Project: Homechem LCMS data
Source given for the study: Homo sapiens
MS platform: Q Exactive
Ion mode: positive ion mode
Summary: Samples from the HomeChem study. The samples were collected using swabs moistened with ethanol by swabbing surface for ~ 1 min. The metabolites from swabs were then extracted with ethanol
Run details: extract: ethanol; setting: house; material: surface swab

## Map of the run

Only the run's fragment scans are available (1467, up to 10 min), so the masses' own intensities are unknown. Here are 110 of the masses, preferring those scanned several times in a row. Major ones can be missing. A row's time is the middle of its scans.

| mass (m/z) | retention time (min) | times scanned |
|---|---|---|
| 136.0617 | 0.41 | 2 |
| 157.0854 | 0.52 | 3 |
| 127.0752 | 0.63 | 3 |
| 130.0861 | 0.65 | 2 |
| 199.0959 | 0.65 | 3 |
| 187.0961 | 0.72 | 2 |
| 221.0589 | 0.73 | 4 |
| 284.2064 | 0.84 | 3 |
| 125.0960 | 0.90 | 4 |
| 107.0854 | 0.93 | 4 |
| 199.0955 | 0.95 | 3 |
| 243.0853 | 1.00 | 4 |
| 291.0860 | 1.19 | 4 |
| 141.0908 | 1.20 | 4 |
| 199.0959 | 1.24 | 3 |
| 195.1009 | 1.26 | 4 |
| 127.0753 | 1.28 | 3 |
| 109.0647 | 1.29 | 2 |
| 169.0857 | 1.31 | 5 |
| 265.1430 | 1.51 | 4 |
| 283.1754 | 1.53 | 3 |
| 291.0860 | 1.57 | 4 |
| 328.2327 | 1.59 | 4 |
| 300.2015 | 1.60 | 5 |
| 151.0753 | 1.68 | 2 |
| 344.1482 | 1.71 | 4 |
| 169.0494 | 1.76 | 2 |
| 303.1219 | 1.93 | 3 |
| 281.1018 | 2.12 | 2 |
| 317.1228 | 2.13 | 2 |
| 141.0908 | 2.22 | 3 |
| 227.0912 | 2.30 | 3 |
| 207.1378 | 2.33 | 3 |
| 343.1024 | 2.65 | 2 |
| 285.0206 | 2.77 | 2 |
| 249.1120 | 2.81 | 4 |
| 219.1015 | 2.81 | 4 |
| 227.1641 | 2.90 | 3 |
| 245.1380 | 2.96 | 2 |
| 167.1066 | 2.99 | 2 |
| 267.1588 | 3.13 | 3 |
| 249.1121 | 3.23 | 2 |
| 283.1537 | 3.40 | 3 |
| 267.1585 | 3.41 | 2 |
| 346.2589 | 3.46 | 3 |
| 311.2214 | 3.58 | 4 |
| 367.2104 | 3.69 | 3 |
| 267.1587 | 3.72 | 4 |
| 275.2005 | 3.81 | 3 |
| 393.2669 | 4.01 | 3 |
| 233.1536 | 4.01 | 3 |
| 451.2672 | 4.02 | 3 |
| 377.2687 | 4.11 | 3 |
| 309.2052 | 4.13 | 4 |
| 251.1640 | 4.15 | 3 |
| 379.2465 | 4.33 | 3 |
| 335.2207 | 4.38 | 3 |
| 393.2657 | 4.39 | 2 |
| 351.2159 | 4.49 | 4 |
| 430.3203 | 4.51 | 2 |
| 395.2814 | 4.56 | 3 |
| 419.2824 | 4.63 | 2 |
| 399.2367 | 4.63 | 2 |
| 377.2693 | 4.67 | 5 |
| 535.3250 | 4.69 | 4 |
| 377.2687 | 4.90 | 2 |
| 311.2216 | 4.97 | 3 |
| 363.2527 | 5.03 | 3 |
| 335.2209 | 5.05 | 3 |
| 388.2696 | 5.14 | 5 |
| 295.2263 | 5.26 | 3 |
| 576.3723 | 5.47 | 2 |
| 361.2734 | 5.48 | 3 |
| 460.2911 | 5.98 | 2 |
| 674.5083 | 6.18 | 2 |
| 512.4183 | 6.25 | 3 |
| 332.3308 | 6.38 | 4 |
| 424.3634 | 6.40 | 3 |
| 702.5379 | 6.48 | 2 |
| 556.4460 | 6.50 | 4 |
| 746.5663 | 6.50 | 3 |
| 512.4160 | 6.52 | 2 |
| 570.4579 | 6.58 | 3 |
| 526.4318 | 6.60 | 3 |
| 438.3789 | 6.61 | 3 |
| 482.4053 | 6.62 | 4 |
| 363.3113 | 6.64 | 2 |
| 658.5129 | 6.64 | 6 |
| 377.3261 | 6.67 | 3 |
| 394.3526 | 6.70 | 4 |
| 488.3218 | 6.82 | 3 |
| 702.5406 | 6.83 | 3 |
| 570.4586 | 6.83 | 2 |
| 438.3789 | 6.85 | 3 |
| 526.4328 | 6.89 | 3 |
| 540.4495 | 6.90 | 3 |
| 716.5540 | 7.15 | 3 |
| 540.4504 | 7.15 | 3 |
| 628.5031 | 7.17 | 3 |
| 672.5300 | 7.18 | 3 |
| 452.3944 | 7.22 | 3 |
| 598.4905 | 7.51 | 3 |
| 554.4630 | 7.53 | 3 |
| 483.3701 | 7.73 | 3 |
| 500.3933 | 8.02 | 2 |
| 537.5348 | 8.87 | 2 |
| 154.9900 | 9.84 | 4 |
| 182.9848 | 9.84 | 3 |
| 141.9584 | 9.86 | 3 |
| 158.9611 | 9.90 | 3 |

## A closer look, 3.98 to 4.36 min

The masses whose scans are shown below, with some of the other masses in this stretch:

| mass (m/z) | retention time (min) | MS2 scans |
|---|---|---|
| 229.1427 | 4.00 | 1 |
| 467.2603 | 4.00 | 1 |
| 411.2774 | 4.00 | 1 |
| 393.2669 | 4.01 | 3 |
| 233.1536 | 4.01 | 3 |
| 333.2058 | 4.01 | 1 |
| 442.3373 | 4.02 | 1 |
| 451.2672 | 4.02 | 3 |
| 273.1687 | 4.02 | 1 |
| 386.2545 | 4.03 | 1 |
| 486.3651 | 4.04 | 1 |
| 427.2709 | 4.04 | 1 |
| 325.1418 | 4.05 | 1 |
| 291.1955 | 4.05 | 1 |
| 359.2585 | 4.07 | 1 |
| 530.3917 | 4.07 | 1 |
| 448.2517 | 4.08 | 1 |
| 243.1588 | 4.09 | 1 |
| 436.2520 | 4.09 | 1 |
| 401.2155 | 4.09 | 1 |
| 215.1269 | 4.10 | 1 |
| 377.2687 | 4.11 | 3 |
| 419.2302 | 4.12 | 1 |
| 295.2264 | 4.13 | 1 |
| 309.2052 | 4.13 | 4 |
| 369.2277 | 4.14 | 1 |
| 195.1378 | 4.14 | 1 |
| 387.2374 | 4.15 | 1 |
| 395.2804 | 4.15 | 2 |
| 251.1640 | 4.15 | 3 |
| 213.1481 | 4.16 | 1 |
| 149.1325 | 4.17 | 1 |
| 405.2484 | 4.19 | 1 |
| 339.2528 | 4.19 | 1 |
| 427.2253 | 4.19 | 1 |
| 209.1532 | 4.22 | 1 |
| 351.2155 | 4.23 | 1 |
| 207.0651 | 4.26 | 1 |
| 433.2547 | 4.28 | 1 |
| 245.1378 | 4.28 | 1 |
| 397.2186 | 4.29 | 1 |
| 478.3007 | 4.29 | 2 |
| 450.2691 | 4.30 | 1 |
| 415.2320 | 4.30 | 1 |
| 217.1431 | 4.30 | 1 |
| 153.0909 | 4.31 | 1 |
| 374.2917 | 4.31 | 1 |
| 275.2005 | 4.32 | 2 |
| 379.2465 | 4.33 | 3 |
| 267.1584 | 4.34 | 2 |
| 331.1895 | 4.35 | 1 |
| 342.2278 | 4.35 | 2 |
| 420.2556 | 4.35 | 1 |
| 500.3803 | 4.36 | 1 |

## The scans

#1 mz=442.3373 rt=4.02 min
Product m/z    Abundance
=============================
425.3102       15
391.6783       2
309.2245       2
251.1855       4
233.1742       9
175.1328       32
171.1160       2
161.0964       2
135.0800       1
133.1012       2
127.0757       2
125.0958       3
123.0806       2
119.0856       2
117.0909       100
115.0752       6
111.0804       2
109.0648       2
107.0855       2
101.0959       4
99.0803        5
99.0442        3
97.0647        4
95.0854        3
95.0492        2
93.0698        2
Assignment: Likely PPG (7), CC(O)COC(C)COC(C)COC(C)COC(C)COC(C)COC(C)CO (C21H44O8, [M+NH4]+). Confidence 0.75. Class: Organooxygen compounds.
Peak assignments:
  97.0647 = C6H9O+
  99.0803 = C6H11O+
  115.0752 = C6H11O2+
  117.0909 = C6H13O2+
  175.1328 = C9H19O3+
  233.1742 = C12H25O4+
  425.3102 = C21H45O8+ (NH3 lost)
Chance of each structure for C21H44O8 [M+NH4]+:
  PPG (7), CC(O)COC(C)COC(C)COC(C)COC(C)COC(C)COC(C)CO 75%
  CC(O)COCC(C)OCC(C)OCC(C)OCC(C)OCC(C)OCC(C)O 4%
  other 21%

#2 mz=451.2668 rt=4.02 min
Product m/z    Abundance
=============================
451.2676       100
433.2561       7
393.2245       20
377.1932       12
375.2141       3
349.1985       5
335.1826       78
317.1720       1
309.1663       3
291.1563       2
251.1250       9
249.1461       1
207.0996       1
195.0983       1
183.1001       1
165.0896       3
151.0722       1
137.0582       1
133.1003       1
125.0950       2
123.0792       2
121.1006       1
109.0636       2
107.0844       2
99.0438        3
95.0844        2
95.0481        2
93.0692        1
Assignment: No confident match or formula.

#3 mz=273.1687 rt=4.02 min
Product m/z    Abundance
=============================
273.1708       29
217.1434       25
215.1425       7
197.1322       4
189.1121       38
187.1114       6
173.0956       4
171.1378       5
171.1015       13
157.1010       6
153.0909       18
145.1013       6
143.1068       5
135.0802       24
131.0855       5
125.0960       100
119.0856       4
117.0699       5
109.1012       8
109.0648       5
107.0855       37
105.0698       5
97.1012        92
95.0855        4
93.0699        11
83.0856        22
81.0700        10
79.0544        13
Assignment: Likely formula C14H24O5 ([M+H]+, ion C14H25O5+). Confidence 0.83.
Peak assignments:
  79.0544 = C6H7+
  81.0700 = C6H9+
  83.0856 = C6H11+
  93.0699 = C7H9+
  97.1012 = C7H13+
  105.0698 = C8H9+
  107.0855 = C8H11+
  109.0648 = C7H9O+
  109.1012 = C8H13+
  117.0699 = C9H9+
  119.0856 = C9H11+
  125.0960 = C8H13O+
  131.0855 = C10H11+
  135.0802 = C9H11O+
  143.1068 = C8H15O2+
  145.1013 = C11H13+
  153.0909 = C9H13O2+
  157.1010 = C12H13+
  171.1015 = C9H15O3+
  171.1378 = C10H19O2+
  173.0956 = C12H13O+
  187.1114 = C13H15O+
  189.1121 = C9H17O4+ (C5H8O lost)
  217.1434 = C11H21O4+ (C3H4O lost)
  273.1708 = C14H25O5+ (precursor)

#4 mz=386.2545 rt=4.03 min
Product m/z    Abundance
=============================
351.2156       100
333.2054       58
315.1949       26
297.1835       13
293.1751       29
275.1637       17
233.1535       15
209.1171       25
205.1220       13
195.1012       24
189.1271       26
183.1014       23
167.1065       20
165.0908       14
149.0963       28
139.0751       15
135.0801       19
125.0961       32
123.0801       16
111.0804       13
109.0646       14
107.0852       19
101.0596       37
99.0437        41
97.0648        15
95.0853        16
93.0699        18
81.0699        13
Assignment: Ion formula probably C20H36NO6+. Confidence 0.85.
Peak assignments:
  81.0699 = C6H9+
  93.0699 = C7H9+
  95.0853 = C7H11+
  97.0648 = C6H9O+
  99.0437 = C5H7O2+
  101.0596 = C5H9O2+
  107.0852 = C8H11+
  109.0646 = C7H9O+
  111.0804 = C7H11O+
  123.0801 = C8H11O+
  125.0961 = C8H13O+
  135.0801 = C9H11O+
  139.0751 = C8H11O2+
  149.0963 = C10H13O+
  165.0908 = C10H13O2+
  167.1065 = C10H15O2+
  183.1014 = C10H15O3+
  189.1271 = C13H17O+
  195.1012 = C11H15O3+
  205.1220 = C13H17O2+
  209.1171 = C12H17O3+
  275.1637 = C17H23O3+
  293.1751 = C17H25O4+
  297.1835 = C20H25O2+
  315.1949 = C20H27O3+
  333.2054 = C20H29O4+ (2 H2O + NH3 lost)
  351.2156 = C20H31O5+ (H2O + NH3 lost)

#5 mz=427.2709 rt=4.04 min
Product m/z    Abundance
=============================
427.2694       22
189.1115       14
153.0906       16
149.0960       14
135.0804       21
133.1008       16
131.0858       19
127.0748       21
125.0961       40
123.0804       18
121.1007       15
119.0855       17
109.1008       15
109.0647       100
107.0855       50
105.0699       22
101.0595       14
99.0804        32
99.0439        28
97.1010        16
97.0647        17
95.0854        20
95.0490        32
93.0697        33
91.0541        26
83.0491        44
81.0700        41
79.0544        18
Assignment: Low-mass fragments fit 149.0960 C10H13O+, 135.0804 C9H11O+, 133.1008 C10H13+, 131.0858 C10H11+, 125.0961 C8H13O+, 123.0804 C8H11O+, 121.1007 C9H13+, 119.0855 C9H11+, 109.1008 C8H13+, 109.0647 C7H9O+, 107.0855 C8H11+, 105.0699 C8H9+, 101.0595 C5H9O2+, 99.0804 C6H11O+, 99.0439 C5H7O2+, 97.1010 C7H13+, 97.0647 C6H9O+, 95.0854 C7H11+, 95.0490 C6H7O+, 93.0697 C7H9+, 91.0541 C7H7+, 83.0491 C5H7O+, 81.0700 C6H9+, 79.0544 C6H7+. Often a marker: 91.0541 (benzyl or tropylium); isomers are possible.

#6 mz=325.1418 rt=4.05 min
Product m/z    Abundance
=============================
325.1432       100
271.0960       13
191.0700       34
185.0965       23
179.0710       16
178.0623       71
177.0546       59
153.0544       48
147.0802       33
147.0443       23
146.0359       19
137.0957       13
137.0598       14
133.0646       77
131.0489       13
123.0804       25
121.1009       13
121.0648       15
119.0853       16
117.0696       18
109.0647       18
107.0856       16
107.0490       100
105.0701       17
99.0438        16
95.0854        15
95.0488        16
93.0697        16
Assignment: Ion formula probably C20H21O4+. A better scan would help confirm this. Confidence 0.85.
Peak assignments:
  93.0697 = C7H9+
  95.0488 = C6H7O+
  95.0854 = C7H11+
  99.0438 = C5H7O2+
  105.0701 = C8H9+
  107.0490 = C7H7O+
  107.0856 = C8H11+
  109.0647 = C7H9O+
  117.0696 = C9H9+
  119.0853 = C9H11+
  121.0648 = C8H9O+
  121.1009 = C9H13+
  123.0804 = C8H11O+
  131.0489 = C9H7O+
  133.0646 = C9H9O+
  137.0598 = C8H9O2+
  137.0957 = C9H13O+
  146.0359 = C9H6O2+•
  147.0443 = C9H7O2+
  147.0802 = C10H11O+
  153.0544 = C8H9O3+
  177.0546 = C10H9O3+
  178.0623 = C10H10O3+•
  179.0710 = C10H11O3+
  185.0965 = C13H13O+
  191.0700 = C11H11O3+
  271.0960 = C16H15O4+ (C4H6 lost)
  325.1432 = C20H21O4+ (precursor)

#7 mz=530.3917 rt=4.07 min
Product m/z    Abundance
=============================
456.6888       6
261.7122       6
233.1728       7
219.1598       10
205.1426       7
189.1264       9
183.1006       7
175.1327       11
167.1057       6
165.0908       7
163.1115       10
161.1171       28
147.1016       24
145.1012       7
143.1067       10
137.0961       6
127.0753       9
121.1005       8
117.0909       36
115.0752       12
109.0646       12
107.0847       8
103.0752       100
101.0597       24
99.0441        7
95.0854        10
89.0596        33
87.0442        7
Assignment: Likely formula C25H52O10 ([M+NH4]+, ion C25H56NO10+). A better scan would help confirm this. Confidence 0.79.
Peak assignments:
  87.0442 = C4H7O2+
  89.0596 = C4H9O2+
  95.0854 = C7H11+
  99.0441 = C5H7O2+
  101.0597 = C5H9O2+
  103.0752 = C5H11O2+
  107.0847 = C8H11+
  109.0646 = C7H9O+
  115.0752 = C6H11O2+
  117.0909 = C6H13O2+
  121.1005 = C9H13+
  127.0753 = C7H11O2+
  137.0961 = C9H13O+
  143.1067 = C8H15O2+
  145.1012 = C11H13+
  147.1016 = C7H15O3+
  161.1171 = C8H17O3+
  163.1115 = C11H15O+
  165.0908 = C10H13O2+
  167.1057 = C10H15O2+
  175.1327 = C9H19O3+
  183.1006 = C10H15O3+
  189.1264 = C13H17O+
  205.1426 = C10H21O4+
  219.1598 = C11H23O4+

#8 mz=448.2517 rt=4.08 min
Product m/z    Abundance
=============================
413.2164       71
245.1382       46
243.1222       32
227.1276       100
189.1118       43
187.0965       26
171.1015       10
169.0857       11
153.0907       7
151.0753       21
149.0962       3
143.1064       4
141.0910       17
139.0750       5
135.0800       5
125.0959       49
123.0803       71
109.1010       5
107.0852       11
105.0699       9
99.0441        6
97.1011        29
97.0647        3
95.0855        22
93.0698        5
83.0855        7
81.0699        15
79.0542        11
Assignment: Ion formula probably C21H38NO9+.
Peak assignments:
  79.0542 = C6H7+
  81.0699 = C6H9+
  83.0855 = C6H11+
  93.0698 = C7H9+
  95.0855 = C7H11+
  97.1011 = C7H13+
  99.0441 = C5H7O2+
  105.0699 = C8H9+
  107.0852 = C8H11+
  109.1010 = C8H13+
  123.0803 = C8H11O+
  125.0959 = C8H13O+
  135.0800 = C9H11O+
  139.0750 = C8H11O2+
  141.0910 = C8H13O2+
  151.0753 = C9H11O2+
  153.0907 = C9H13O2+
  169.0857 = C9H13O3+
  171.1015 = C9H15O3+
  187.0965 = C9H15O4+
  189.1118 = C9H17O4+
  227.1276 = C12H19O4+
  243.1222 = C12H19O5+
  245.1382 = C12H21O5+
  413.2164 = C21H33O8+ (H2O + NH3 lost)

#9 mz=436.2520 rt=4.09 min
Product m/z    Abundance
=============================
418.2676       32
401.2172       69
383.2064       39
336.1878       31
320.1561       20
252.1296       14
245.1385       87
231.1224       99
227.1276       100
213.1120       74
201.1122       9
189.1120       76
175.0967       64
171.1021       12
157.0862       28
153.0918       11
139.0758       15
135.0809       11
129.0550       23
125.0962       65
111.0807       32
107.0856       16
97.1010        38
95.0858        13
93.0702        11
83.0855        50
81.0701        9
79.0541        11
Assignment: Ion formula probably C20H38NO9+.
Peak assignments:
  79.0541 = C6H7+
  81.0701 = C6H9+
  83.0855 = C6H11+
  93.0702 = C7H9+
  95.0858 = C7H11+
  97.1010 = C7H13+
  107.0856 = C8H11+
  111.0807 = C7H11O+
  125.0962 = C8H13O+
  129.0550 = C6H9O3+
  135.0809 = C9H11O+
  139.0758 = C8H11O2+
  153.0918 = C9H13O2+
  157.0862 = C8H13O3+
  171.1021 = C9H15O3+
  175.0967 = C8H15O4+
  189.1120 = C9H17O4+
  201.1122 = C10H17O4+
  213.1120 = C11H17O4+
  227.1276 = C12H19O4+
  231.1224 = C11H19O5+
  245.1385 = C12H21O5+
  383.2064 = C20H31O7+ (2 H2O + NH3 lost)
  401.2172 = C20H33O8+ (H2O + NH3 lost)

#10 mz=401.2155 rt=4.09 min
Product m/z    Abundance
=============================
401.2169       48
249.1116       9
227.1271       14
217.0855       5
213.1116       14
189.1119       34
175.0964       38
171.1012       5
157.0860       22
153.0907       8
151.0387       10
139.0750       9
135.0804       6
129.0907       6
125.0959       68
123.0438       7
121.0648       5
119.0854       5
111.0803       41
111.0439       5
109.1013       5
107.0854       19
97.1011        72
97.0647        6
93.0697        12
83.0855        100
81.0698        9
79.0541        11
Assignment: Ion formula probably C20H33O8+. Confidence 0.70.
Peak assignments:
  79.0541 = C6H7+
  81.0698 = C6H9+
  83.0855 = C6H11+
  93.0697 = C7H9+
  97.0647 = C6H9O+
  97.1011 = C7H13+
  107.0854 = C8H11+
  109.1013 = C8H13+
  111.0439 = C6H7O2+
  111.0803 = C7H11O+
  119.0854 = C9H11+
  121.0648 = C8H9O+
  123.0438 = C7H7O2+
  125.0959 = C8H13O+
  129.0907 = C7H13O2+
  135.0804 = C9H11O+
  139.0750 = C8H11O2+
  151.0387 = C8H7O3+
  153.0907 = C9H13O2+
  157.0860 = C8H13O3+
  171.1012 = C9H15O3+
  175.0964 = C8H15O4+
  189.1119 = C9H17O4+
  213.1116 = C11H17O4+
  217.0855 = C13H13O3+
  227.1271 = C12H19O4+
  401.2169 = C20H33O8+ (precursor)

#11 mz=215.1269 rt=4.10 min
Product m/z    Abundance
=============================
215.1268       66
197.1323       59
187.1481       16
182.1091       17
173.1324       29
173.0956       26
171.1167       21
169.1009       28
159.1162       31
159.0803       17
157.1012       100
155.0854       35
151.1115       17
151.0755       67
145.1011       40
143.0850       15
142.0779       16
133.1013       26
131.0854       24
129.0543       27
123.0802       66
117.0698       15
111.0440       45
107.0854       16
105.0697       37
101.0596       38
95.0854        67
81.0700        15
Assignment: Likely formula C11H18O4 ([M+H]+, ion C11H19O4+). Confidence 0.90.
Peak assignments:
  81.0700 = C6H9+
  95.0854 = C7H11+
  101.0596 = C5H9O2+
  105.0697 = C8H9+
  107.0854 = C8H11+
  111.0440 = C6H7O2+
  117.0698 = C9H9+
  123.0802 = C8H11O+ (C3H8O3 lost)
  129.0543 = C6H9O3+ (C5H10O lost)
  131.0854 = C10H11+
  133.1013 = C10H13+
  142.0779 = C11H10+•
  143.0850 = C11H11+
  151.0755 = C9H11O2+
  151.1115 = C10H15O+ (CH2O2 + H2O lost)
  215.1268 = C11H19O4+ (precursor)

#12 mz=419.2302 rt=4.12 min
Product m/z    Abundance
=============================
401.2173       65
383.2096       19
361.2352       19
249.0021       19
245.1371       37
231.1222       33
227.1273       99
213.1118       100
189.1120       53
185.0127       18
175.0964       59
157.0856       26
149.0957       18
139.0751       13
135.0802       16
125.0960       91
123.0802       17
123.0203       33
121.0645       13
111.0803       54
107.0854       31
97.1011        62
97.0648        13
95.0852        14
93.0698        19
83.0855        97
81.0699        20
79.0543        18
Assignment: Tentative formulas, best first: C19H36N2O6P+, score 0.12. Precursor loses 2 H2O to 383.2096. Low-mass fragments fit 157.0856 C8H13O3+, 149.0957 C10H13O+, 135.0802 C9H11O+, 125.0960 C8H13O+, 123.0802 C8H11O+, 121.0645 C8H9O+, 111.0803 C7H11O+, 107.0854 C8H11+, 97.1011 C7H13+, 97.0648 C6H9O+, 95.0852 C7H11+, 93.0698 C7H9+, 83.0855 C6H11+, 81.0699 C6H9+, 79.0543 C6H7+.

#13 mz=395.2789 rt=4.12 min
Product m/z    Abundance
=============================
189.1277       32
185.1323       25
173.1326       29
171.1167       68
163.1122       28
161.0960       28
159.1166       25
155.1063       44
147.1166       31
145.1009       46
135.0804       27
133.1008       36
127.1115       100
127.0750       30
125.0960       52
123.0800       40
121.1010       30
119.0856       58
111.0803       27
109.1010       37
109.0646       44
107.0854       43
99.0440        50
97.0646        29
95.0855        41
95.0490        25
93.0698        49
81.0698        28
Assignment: Likely formula C23H38O5 ([M+H]+, ion C23H39O5+). A better scan would help confirm this. Confidence 0.82.
Peak assignments:
  81.0698 = C6H9+
  93.0698 = C7H9+
  95.0490 = C6H7O+
  95.0855 = C7H11+
  97.0646 = C6H9O+
  99.0440 = C5H7O2+
  107.0854 = C8H11+
  109.0646 = C7H9O+
  109.1010 = C8H13+
  111.0803 = C7H11O+
  119.0856 = C9H11+
  121.1010 = C9H13+
  123.0800 = C8H11O+
  125.0960 = C8H13O+
  127.0750 = C7H11O2+
  127.1115 = C8H15O+
  133.1008 = C10H13+
  135.0804 = C9H11O+
  145.1009 = C11H13+
  147.1166 = C11H15+
  155.1063 = C9H15O2+
  159.1166 = C12H15+
  161.0960 = C11H13O+
  163.1122 = C11H15O+
  171.1167 = C13H15+
  173.1326 = C13H17+
  185.1323 = C14H17+
  189.1277 = C13H17O+

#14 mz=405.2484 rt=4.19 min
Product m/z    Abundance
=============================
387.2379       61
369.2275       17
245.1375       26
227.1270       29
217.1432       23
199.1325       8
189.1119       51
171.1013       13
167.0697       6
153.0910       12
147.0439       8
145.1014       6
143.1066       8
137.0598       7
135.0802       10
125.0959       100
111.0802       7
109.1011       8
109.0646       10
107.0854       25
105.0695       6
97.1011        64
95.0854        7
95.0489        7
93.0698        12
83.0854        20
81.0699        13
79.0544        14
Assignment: Ion formula probably C20H37O8+.
Peak assignments:
  79.0544 = C6H7+
  81.0699 = C6H9+
  83.0854 = C6H11+
  93.0698 = C7H9+
  95.0489 = C6H7O+
  95.0854 = C7H11+
  97.1011 = C7H13+
  105.0695 = C8H9+
  107.0854 = C8H11+
  109.0646 = C7H9O+
  109.1011 = C8H13+
  111.0802 = C7H11O+
  125.0959 = C8H13O+
  135.0802 = C9H11O+
  137.0598 = C8H9O2+
  143.1066 = C8H15O2+
  145.1014 = C11H13+
  147.0439 = C9H7O2+
  153.0910 = C9H13O2+
  167.0697 = C9H11O3+
  171.1013 = C9H15O3+
  189.1119 = C9H17O4+
  199.1325 = C11H19O3+
  217.1432 = C11H21O4+
  227.1270 = C12H19O4+
  245.1375 = C12H21O5+
  369.2275 = C20H33O6+ (2 H2O lost)
  387.2379 = C20H35O7+ (H2O lost)

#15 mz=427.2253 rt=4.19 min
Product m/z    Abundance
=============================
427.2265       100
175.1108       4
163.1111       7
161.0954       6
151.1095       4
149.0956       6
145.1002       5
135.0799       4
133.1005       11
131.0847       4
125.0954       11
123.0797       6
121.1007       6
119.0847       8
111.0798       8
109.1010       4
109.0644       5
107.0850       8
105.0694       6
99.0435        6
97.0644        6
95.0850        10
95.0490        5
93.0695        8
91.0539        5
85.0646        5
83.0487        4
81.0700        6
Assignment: Ion formula probably C24H36KO4+. A better scan would help confirm this. Confidence 0.76.
Peak assignments:
  81.0700 = C6H9+
  83.0487 = C5H7O+
  85.0646 = C5H9O+
  91.0539 = C7H7+
  93.0695 = C7H9+
  95.0490 = C6H7O+
  95.0850 = C7H11+
  97.0644 = C6H9O+
  99.0435 = C5H7O2+
  105.0694 = C8H9+
  107.0850 = C8H11+
  109.0644 = C7H9O+
  109.1010 = C8H13+
  111.0798 = C7H11O+
  119.0847 = C9H11+
  121.1007 = C9H13+
  123.0797 = C8H11O+
  125.0954 = C8H13O+
  131.0847 = C10H11+
  133.1005 = C10H13+
  135.0799 = C9H11O+
  145.1002 = C11H13+
  149.0956 = C10H13O+
  161.0954 = C11H13O+
  163.1111 = C11H15O+
  175.1108 = C12H15O+
  427.2265 = C24H36KO4+ (precursor)

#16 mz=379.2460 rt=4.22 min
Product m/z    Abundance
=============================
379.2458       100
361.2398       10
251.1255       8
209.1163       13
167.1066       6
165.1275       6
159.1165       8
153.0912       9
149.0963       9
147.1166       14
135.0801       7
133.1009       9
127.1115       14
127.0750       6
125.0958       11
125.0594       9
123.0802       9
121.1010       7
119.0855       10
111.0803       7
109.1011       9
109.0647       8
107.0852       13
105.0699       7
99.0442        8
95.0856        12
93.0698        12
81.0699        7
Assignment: Likely formula C22H34O5 ([M+H]+, ion C22H35O5+). Confidence 0.82.
Peak assignments:
  81.0699 = C6H9+
  93.0698 = C7H9+
  95.0856 = C7H11+
  99.0442 = C5H7O2+
  105.0699 = C8H9+
  107.0852 = C8H11+
  109.0647 = C7H9O+
  109.1011 = C8H13+
  111.0803 = C7H11O+
  119.0855 = C9H11+
  121.1010 = C9H13+
  123.0802 = C8H11O+
  125.0594 = C7H9O2+
  125.0958 = C8H13O+
  127.0750 = C7H11O2+
  127.1115 = C8H15O+
  133.1009 = C10H13+
  135.0801 = C9H11O+
  147.1166 = C11H15+
  149.0963 = C10H13O+
  153.0912 = C9H13O2+
  159.1165 = C12H15+
  165.1275 = C11H17O+
  167.1066 = C10H15O2+
  209.1163 = C12H17O3+
  379.2458 = C22H35O5+ (precursor)

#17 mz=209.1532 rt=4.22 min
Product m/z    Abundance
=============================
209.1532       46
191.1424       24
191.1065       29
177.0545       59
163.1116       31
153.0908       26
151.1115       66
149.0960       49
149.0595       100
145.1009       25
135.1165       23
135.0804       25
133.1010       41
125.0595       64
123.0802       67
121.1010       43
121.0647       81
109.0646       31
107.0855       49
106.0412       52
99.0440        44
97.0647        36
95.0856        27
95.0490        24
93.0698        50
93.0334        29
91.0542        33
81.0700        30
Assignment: The ion is C13H21O2+. Confidence 1.00.
Peak assignments:
  81.0700 = C6H9+
  91.0542 = C7H7+
  93.0334 = C6H5O+
  93.0698 = C7H9+
  95.0490 = C6H7O+
  95.0856 = C7H11+
  97.0647 = C6H9O+
  99.0440 = C5H7O2+
  106.0412 = C7H6O+•
  107.0855 = C8H11+
  109.0646 = C7H9O+
  121.0647 = C8H9O+ (C5H12O lost)
  121.1010 = C9H13+ (C4H8O2 lost)
  123.0802 = C8H11O+ (C5H10O lost)
  125.0595 = C7H9O2+ (C6H12 lost)
  133.1010 = C10H13+ (C3H8O2 lost)
  135.0804 = C9H11O+ (C4H10O lost)
  135.1165 = C10H15+ (C3H6O2 lost)
  145.1009 = C11H13+
  149.0960 = C10H13O+ (C3H8O lost)
  151.1115 = C10H15O+ (C3H6O lost)
  153.0908 = C9H13O2+ (C4H8 lost)
  163.1116 = C11H15O+ (C2H6O lost)
  191.1424 = C13H19O+ (H2O lost)
  209.1532 = C13H21O2+ (precursor)

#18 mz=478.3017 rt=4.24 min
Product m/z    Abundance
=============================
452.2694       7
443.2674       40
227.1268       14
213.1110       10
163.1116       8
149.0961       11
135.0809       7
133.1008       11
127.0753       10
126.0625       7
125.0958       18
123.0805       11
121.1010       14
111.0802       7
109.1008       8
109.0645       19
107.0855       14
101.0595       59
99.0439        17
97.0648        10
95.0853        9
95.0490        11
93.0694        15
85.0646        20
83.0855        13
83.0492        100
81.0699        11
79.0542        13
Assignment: Ion formula probably C23H44NO9+. Confidence 0.85.
Peak assignments:
  79.0542 = C6H7+
  81.0699 = C6H9+
  83.0492 = C5H7O+
  83.0855 = C6H11+
  85.0646 = C5H9O+
  93.0694 = C7H9+
  95.0490 = C6H7O+
  95.0853 = C7H11+
  97.0648 = C6H9O+
  99.0439 = C5H7O2+
  101.0595 = C5H9O2+
  107.0855 = C8H11+
  109.0645 = C7H9O+
  109.1008 = C8H13+
  111.0802 = C7H11O+
  121.1010 = C9H13+
  123.0805 = C8H11O+
  125.0958 = C8H13O+
  127.0753 = C7H11O2+
  133.1008 = C10H13+
  135.0809 = C9H11O+
  149.0961 = C10H13O+
  163.1116 = C11H15O+
  213.1110 = C11H17O4+
  227.1268 = C12H19O4+

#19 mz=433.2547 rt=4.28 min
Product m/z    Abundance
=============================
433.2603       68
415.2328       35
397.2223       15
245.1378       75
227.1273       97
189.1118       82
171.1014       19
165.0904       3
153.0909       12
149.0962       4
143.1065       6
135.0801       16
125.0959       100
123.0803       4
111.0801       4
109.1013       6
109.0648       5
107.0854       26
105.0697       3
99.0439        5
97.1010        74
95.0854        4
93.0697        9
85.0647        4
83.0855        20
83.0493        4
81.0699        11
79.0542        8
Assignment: Tentative formulas, best first: C20H37N2O8+, score 0.14. Low-mass fragments fit 171.1014 C9H15O3+, 143.1065 C8H15O2+, 135.0801 C9H11O+, 125.0959 C8H13O+, 109.1013 C8H13+, 107.0854 C8H11+, 99.0439 C5H7O2+, 97.1010 C7H13+, 93.0697 C7H9+, 83.0855 C6H11+, 81.0699 C6H9+, 79.0542 C6H7+.

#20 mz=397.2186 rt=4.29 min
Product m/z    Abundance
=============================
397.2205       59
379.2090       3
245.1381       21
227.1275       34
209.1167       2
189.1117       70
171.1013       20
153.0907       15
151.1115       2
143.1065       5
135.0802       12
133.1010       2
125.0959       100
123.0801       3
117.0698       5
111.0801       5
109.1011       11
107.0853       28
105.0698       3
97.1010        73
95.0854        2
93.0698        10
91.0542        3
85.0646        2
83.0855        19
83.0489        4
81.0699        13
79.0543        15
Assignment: Tentative formulas, best first: C19H34NaO7+, score 0.27. Low-mass fragments fit 171.1013 C9H15O3+, 135.0802 C9H11O+, 125.0959 C8H13O+, 111.0801 C7H11O+, 109.1011 C8H13+, 107.0853 C8H11+, 97.1010 C7H13+, 93.0698 C7H9+, 83.0855 C6H11+, 81.0699 C6H9+, 79.0543 C6H7+.

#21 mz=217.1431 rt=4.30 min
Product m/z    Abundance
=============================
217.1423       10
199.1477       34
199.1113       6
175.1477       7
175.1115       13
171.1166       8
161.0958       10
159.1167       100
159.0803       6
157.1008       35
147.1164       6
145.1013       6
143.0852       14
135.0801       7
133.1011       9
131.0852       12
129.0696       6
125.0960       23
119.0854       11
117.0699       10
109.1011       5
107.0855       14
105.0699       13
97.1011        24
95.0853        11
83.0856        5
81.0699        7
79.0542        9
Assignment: Likely formula C11H20O4 ([M+H]+, ion C11H21O4+).

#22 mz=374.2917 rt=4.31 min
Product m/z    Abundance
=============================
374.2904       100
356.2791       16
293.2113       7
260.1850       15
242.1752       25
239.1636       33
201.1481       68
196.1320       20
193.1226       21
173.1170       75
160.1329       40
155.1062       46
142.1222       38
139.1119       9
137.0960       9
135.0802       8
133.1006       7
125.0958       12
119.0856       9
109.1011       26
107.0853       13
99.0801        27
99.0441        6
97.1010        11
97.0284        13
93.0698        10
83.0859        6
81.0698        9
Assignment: Ion formula probably C20H40NO5+. Confidence 0.79.
Peak assignments:
  81.0698 = C6H9+
  83.0859 = C6H11+
  93.0698 = C7H9+
  97.0284 = C5H5O2+
  97.1010 = C7H13+
  99.0441 = C5H7O2+
  99.0801 = C6H11O+
  107.0853 = C8H11+
  109.1011 = C8H13+
  119.0856 = C9H11+
  125.0958 = C8H13O+
  133.1006 = C10H13+
  135.0802 = C9H11O+
  137.0960 = C9H13O+
  139.1119 = C9H15O+
  142.1222 = C8H16NO+
  155.1062 = C9H15O2+
  160.1329 = C8H18NO2+
  173.1170 = C9H17O3+
  193.1226 = C12H17O2+
  201.1481 = C11H21O3+
  242.1752 = C13H24NO3+
  260.1850 = C13H26NO4+
  293.2113 = C18H29O3+
  356.2791 = C20H38NO4+ (H2O lost)
  374.2904 = C20H40NO5+ (precursor)

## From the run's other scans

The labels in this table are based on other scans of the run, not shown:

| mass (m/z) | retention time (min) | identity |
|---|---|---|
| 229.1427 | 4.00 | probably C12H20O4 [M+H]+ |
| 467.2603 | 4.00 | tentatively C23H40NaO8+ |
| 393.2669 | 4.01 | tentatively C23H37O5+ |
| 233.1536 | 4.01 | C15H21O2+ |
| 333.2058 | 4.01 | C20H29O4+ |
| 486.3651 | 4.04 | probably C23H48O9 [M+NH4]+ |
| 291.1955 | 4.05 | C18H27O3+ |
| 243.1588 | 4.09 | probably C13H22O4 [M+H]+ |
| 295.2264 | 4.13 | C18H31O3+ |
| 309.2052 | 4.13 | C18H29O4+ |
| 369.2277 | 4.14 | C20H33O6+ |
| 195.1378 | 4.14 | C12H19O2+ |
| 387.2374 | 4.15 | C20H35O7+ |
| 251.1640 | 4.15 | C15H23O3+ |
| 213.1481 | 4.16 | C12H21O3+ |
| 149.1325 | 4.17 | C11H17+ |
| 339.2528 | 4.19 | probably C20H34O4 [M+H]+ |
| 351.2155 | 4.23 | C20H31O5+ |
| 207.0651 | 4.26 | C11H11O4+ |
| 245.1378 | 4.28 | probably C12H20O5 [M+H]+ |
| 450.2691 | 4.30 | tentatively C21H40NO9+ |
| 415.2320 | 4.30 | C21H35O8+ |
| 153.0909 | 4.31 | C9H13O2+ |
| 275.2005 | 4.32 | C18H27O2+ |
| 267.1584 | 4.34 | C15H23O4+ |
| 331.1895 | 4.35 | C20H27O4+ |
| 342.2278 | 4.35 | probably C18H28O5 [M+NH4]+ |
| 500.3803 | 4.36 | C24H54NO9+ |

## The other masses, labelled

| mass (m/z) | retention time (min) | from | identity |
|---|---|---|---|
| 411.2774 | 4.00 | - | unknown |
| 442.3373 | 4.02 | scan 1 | likely PPG (7), C21H44O8 [M+NH4]+, usually a lab contaminant |
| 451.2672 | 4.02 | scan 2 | unknown |
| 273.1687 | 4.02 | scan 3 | probably C14H24O5 [M+H]+ |
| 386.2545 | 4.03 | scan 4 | tentatively C20H36NO6+ |
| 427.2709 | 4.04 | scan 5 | unknown |
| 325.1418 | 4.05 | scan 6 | tentatively C20H21O4+ |
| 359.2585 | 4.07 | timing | probably [M+H-2H2O]+ of the molecule that gives 395.2804 (C23H38O5) |
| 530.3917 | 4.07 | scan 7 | probably C25H52O10 [M+NH4]+ |
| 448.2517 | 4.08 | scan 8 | tentatively C21H38NO9+ |
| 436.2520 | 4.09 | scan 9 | tentatively C20H38NO9+ |
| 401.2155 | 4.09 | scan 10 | tentatively C20H33O8+ |
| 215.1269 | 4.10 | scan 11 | probably C11H18O4 [M+H]+ |
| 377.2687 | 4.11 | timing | probably [M+H-H2O]+ of the molecule that gives 395.2804 (C23H38O5) |
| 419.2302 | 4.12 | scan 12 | unknown |
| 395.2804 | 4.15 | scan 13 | probably C23H38O5 [M+H]+ |
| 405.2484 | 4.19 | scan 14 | tentatively C20H37O8+ |
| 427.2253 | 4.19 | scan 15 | tentatively C24H36KO4+ |
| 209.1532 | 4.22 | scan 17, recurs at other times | C13H21O2+ (perhaps background, or a peak's tail) |
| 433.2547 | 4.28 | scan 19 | unknown |
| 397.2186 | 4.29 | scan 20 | unknown |
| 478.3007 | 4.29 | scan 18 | tentatively C23H44NO9+ |
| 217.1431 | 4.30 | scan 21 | probably C11H20O4 [M+H]+ |
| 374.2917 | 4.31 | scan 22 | tentatively C20H40NO5+ |
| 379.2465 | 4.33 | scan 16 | probably C22H34O5 [M+H]+ |
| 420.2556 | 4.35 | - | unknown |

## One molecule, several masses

- At 4.15 min, 3 masses probably come from one molecule, C23H38O5: 395.2804 [M+H]+, 377.2687 [M+H-H2O]+ and 359.2585 [M+H-2H2O]+.